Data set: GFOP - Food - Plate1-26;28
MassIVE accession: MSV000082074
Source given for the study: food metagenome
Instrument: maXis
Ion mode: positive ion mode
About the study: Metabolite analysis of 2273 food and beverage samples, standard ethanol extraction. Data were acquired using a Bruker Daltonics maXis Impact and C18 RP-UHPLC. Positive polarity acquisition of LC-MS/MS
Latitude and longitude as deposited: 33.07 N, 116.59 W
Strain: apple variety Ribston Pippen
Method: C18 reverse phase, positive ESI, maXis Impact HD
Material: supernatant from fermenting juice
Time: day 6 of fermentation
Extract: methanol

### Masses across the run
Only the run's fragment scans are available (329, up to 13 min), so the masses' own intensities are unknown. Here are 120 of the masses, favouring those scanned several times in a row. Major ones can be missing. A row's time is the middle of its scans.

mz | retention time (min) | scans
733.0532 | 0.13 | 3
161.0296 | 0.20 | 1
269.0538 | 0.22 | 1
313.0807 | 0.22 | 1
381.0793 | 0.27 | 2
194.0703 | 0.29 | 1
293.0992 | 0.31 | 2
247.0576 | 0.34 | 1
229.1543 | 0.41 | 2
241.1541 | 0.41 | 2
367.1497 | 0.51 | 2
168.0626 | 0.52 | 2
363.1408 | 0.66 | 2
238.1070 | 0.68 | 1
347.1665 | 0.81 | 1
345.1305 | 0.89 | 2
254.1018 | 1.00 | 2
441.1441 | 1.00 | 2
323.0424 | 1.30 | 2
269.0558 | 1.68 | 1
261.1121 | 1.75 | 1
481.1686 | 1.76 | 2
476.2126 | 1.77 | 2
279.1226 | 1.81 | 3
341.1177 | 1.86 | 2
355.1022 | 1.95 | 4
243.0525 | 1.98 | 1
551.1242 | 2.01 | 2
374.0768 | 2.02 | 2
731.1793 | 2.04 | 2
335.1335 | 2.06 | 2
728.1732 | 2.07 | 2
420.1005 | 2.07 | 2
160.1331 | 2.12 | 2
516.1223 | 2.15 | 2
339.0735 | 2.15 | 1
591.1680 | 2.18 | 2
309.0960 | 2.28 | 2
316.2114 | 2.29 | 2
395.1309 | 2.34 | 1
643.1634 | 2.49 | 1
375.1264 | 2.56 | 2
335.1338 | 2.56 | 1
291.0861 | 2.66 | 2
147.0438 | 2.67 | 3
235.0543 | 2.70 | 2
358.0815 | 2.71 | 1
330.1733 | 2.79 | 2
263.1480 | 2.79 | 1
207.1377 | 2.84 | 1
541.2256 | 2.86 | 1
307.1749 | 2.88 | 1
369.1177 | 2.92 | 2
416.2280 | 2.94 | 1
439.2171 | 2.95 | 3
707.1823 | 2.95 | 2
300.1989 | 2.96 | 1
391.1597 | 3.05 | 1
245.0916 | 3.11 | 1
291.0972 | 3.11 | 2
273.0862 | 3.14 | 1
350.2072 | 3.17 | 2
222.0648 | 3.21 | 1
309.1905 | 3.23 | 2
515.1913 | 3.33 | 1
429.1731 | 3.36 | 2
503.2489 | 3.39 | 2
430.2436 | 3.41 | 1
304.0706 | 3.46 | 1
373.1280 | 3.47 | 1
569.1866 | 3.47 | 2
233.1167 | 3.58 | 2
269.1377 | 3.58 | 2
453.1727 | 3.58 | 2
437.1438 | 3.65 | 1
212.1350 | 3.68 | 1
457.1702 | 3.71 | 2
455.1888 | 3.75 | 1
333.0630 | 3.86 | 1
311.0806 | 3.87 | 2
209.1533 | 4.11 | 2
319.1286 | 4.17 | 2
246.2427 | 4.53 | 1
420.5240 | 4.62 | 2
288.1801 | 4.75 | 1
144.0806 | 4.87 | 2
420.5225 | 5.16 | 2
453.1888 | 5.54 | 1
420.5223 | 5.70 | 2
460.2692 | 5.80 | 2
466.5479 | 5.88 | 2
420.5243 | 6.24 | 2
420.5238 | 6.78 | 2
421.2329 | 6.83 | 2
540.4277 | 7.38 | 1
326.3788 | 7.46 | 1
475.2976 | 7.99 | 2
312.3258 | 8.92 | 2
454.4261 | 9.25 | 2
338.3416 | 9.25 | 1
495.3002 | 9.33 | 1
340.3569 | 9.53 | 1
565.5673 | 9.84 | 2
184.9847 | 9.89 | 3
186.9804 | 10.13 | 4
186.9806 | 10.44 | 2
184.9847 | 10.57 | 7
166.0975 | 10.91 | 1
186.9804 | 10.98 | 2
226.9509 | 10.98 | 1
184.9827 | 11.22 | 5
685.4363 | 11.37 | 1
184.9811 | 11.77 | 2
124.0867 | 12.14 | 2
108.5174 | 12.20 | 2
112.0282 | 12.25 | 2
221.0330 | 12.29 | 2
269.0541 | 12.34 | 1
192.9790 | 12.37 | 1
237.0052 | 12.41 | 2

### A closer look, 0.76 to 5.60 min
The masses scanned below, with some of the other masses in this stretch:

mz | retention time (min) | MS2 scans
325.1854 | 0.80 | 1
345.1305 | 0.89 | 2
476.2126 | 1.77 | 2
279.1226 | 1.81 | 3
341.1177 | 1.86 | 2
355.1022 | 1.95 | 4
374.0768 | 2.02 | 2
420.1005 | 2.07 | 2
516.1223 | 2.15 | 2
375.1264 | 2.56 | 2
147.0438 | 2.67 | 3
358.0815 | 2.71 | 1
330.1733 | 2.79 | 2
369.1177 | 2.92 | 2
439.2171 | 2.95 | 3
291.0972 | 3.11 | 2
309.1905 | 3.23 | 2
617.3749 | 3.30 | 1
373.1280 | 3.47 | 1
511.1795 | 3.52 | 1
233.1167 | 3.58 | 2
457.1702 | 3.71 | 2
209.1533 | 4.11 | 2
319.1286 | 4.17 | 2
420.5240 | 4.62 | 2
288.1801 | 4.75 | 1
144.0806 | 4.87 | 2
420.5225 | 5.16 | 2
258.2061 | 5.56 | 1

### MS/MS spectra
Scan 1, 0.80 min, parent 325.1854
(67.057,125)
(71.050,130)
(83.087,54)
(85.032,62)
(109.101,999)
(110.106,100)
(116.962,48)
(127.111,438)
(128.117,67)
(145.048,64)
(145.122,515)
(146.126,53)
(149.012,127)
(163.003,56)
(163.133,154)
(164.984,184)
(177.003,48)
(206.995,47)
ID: Likely formula C14H28O8 ([M+H]+, ion C14H29O8+). Likely class: Fatty Acyls.
Peak assignments: 163.133 C8H19O3+ | 145.122 C8H17O2+ | 127.111 C8H15O+ | 109.101 C8H13+ | 71.050 C4H7O+

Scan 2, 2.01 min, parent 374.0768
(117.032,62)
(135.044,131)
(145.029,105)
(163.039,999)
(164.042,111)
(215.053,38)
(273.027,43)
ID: Formula only (level 4): C15H14F3N3O3S, [M+H]+.
Peak assignments: 135.044 C8H7O2+ | 117.032 C8H5O+

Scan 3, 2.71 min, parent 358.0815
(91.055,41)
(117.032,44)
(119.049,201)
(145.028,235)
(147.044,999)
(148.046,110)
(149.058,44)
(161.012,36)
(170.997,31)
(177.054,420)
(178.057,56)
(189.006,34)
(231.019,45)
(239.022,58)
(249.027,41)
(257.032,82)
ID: C15H15F3N3O2S+ fits the precursor's mass; [M+H]+ of C15H14F3N3O2S. Structure not assigned.
Peak assignments: 249.027 C12H4F3N2O+ | 231.019 C9H6F3N2S+ | 177.054 C8H11F2S+ | 147.044 C9H7O2+ | 119.049 C8H7O+

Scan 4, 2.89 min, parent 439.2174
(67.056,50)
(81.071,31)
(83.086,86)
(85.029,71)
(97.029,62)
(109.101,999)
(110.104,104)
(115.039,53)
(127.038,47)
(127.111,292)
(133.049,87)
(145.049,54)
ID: Likely formula C19H34O11 ([M+H]+, ion C19H35O11+). Likely class: Fatty Acyls.
Peak assignments: 145.049 C6H9O4+ | 133.049 C5H9O4+ | 127.111 C8H15O+ | 127.038 C6H7O3+ | 115.039 C5H7O3+ | 109.101 C8H13+ | 97.029 C5H5O2+ | 85.029 C4H5O2+ | 83.086 C6H11+

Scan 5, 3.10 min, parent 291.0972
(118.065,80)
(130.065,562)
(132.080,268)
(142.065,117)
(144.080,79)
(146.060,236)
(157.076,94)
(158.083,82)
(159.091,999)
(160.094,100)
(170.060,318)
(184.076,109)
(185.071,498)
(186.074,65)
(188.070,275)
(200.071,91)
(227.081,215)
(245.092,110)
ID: Ion formula C14H15N2O5+; adduct and structure open. Likely class: Carboxylic acids and derivatives.
Peak assignments: 245.092 C13H13N2O3+ loss of CH2O2 | 227.081 C13H11N2O2+ loss of CH2O2 + H2O | 200.071 C12H10NO2+ loss of C2H5NO3 | 188.070 C11H10NO2+ | 185.071 C11H9N2O+ | 184.076 C12H10NO+ | 170.060 C11H8NO+ | 159.091 C10H11N2+ | 157.076 C10H9N2+ | 146.060 C9H8NO+ | 144.080 C10H10N+ | 142.065 C10H8N+ | 132.080 C9H10N+ | 130.065 C9H8N+ | 118.065 C8H8N+

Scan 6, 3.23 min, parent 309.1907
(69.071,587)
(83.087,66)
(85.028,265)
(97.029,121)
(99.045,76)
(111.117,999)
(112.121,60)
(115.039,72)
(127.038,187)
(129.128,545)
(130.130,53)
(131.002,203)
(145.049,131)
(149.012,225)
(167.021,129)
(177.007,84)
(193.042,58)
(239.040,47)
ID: Likely formula C14H28O7 ([M+H]+, ion C14H29O7+). Likely class: Fatty Acyls.
Peak assignments: 145.049 C6H9O4+ | 129.128 C8H17O+ | 127.038 C6H7O3+ | 115.039 C5H7O3+ | 111.117 C8H15+ | 97.029 C5H5O2+ | 85.028 C4H5O2+

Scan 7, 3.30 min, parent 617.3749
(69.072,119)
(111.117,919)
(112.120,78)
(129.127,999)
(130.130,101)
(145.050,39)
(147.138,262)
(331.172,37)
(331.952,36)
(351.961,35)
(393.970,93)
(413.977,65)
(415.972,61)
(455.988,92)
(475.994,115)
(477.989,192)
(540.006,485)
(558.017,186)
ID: Elutes with scan 6, and the two masses fit one molecule, C14H28O7, as [M+H]+ there and [2M+H]+ here. That would make the ion C28H57O14+.
Peak assignments: 147.138 C8H19O2+ | 129.127 C8H17O+ | 111.117 C8H15+
Structure candidates for C14H28O7 [2M+H]+, most likely first: CC(O)CCCC(C)(C)OC1OC(CO)C(O)C(O)C1O (in silico), p=12% | CC(O)CCCCC(C)OC1OC(CO)C(O)C(O)C1O (in silico), p=3% | CC(CCCC(C)(C)O)OC1OC(CO)C(O)C(O)C1O (in silico), p=3% | something else, p=82%

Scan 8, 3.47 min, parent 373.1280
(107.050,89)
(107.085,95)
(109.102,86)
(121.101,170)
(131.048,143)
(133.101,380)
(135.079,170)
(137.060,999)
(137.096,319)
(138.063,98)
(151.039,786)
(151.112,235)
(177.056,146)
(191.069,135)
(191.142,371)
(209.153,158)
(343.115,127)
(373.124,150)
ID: Likely formula C20H20O7 ([M+H]+, ion C20H21O7+).
Peak assignments: 373.124 C20H21O7+ precursor | 151.112 C10H15O+ | 151.039 C8H7O3+ | 137.096 C9H13O+ | 137.060 C8H9O2+ | 133.101 C10H13+ | 131.048 C9H7O+ | 121.101 C9H13+ | 107.085 C8H11+
Structure candidates for C20H20O7 [M+H]+, most likely first: COc1cc(C2OC(=O)C3C(c4ccc(O)c(OC)c4)OCC23)ccc1O, p=10% | COc1cc(C2OC(c3ccc(O)c(OC)c3)C3C(=O)OCC23)ccc1O, p=6% | COc1cc(CC2C(=O)OCC2C(=O)c2ccc(O)c(OC)c2)ccc1O, p=6% | something else, p=78%

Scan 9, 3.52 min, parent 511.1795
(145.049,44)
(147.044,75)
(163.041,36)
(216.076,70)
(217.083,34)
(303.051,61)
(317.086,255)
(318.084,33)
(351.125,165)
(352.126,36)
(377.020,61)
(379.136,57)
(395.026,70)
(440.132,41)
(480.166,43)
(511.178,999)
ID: Likely formula C22H32O12 ([M+Na]+, ion C22H32NaO12+). Likely class: Organooxygen compounds.
Peak assignments: 511.178 C22H32NaO12+ precursor | 379.136 C17H24NaO8+ | 351.125 C12H24NaO10+ | 317.086 C13H17O9+ | 217.083 C11H14NaO3+ | 216.076 C11H13NaO3+• | 147.044 C9H7O2+ | 145.049 C6H9O4+

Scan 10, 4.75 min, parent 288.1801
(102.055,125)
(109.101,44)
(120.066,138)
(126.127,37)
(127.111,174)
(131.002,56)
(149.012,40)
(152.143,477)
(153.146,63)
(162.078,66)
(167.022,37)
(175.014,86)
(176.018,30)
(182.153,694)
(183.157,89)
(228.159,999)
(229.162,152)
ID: Likely formula C14H25NO5 ([M+H]+, ion C14H26NO5+). Likely class: Carboxylic acids and derivatives.
Peak assignments: 228.159 C12H22NO3+ loss of C2H4O2 | 182.153 C11H20NO+ | 152.143 C10H18N+ | 127.111 C8H15O+ | 120.066 C4H10NO3+ | 109.101 C8H13+ | 102.055 C4H8NO2+

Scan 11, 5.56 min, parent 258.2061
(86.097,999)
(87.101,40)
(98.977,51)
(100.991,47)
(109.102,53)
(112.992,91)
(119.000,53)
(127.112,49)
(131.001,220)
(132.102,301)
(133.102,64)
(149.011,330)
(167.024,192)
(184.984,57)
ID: Likely formula C14H27NO3 ([M+H]+, ion C14H28NO3+). Likely class: Carboxylic acids and derivatives.
Peak assignments: 133.102 C10H13+ | 132.102 C6H14NO2+ | 127.112 C8H15O+ | 86.097 C5H12N+

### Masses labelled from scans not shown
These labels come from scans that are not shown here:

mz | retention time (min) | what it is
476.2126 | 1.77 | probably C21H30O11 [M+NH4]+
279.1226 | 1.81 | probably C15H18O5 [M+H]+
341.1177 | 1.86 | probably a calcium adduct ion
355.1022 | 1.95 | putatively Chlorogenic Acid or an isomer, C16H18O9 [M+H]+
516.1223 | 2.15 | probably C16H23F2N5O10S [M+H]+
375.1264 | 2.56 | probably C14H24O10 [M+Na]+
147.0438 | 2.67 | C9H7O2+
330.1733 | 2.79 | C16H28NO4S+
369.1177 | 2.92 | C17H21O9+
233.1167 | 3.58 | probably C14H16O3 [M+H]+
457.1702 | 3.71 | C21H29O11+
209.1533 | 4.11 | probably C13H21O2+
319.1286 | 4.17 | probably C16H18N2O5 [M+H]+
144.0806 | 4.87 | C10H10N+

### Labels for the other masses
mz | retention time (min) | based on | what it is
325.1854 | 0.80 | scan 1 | probably C14H28O8 [M+H]+
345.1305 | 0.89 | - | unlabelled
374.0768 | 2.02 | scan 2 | probably C15H14F3N3O3S [M+H]+
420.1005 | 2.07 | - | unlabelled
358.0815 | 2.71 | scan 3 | probably C15H14F3N3O2S [M+H]+
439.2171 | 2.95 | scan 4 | probably C19H34O11 [M+H]+
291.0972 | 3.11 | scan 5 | C14H15N2O5+
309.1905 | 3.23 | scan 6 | probably C14H28O7 [M+H]+
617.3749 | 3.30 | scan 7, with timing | probably [2M+H]+ of the molecule that gives 309.1905 (C14H28O7)
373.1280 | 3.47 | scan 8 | probably C20H20O7 [M+H]+
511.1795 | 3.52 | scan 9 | probably C22H32O12 [M+Na]+
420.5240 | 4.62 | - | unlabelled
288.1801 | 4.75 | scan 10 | probably C14H25NO5 [M+H]+
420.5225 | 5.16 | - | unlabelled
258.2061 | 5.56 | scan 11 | probably C14H27NO3 [M+H]+

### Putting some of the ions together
- At 3.23 min, 2 masses probably come from one molecule, C14H28O7: 309.1905 [M+H]+ and 617.3749 [2M+H]+.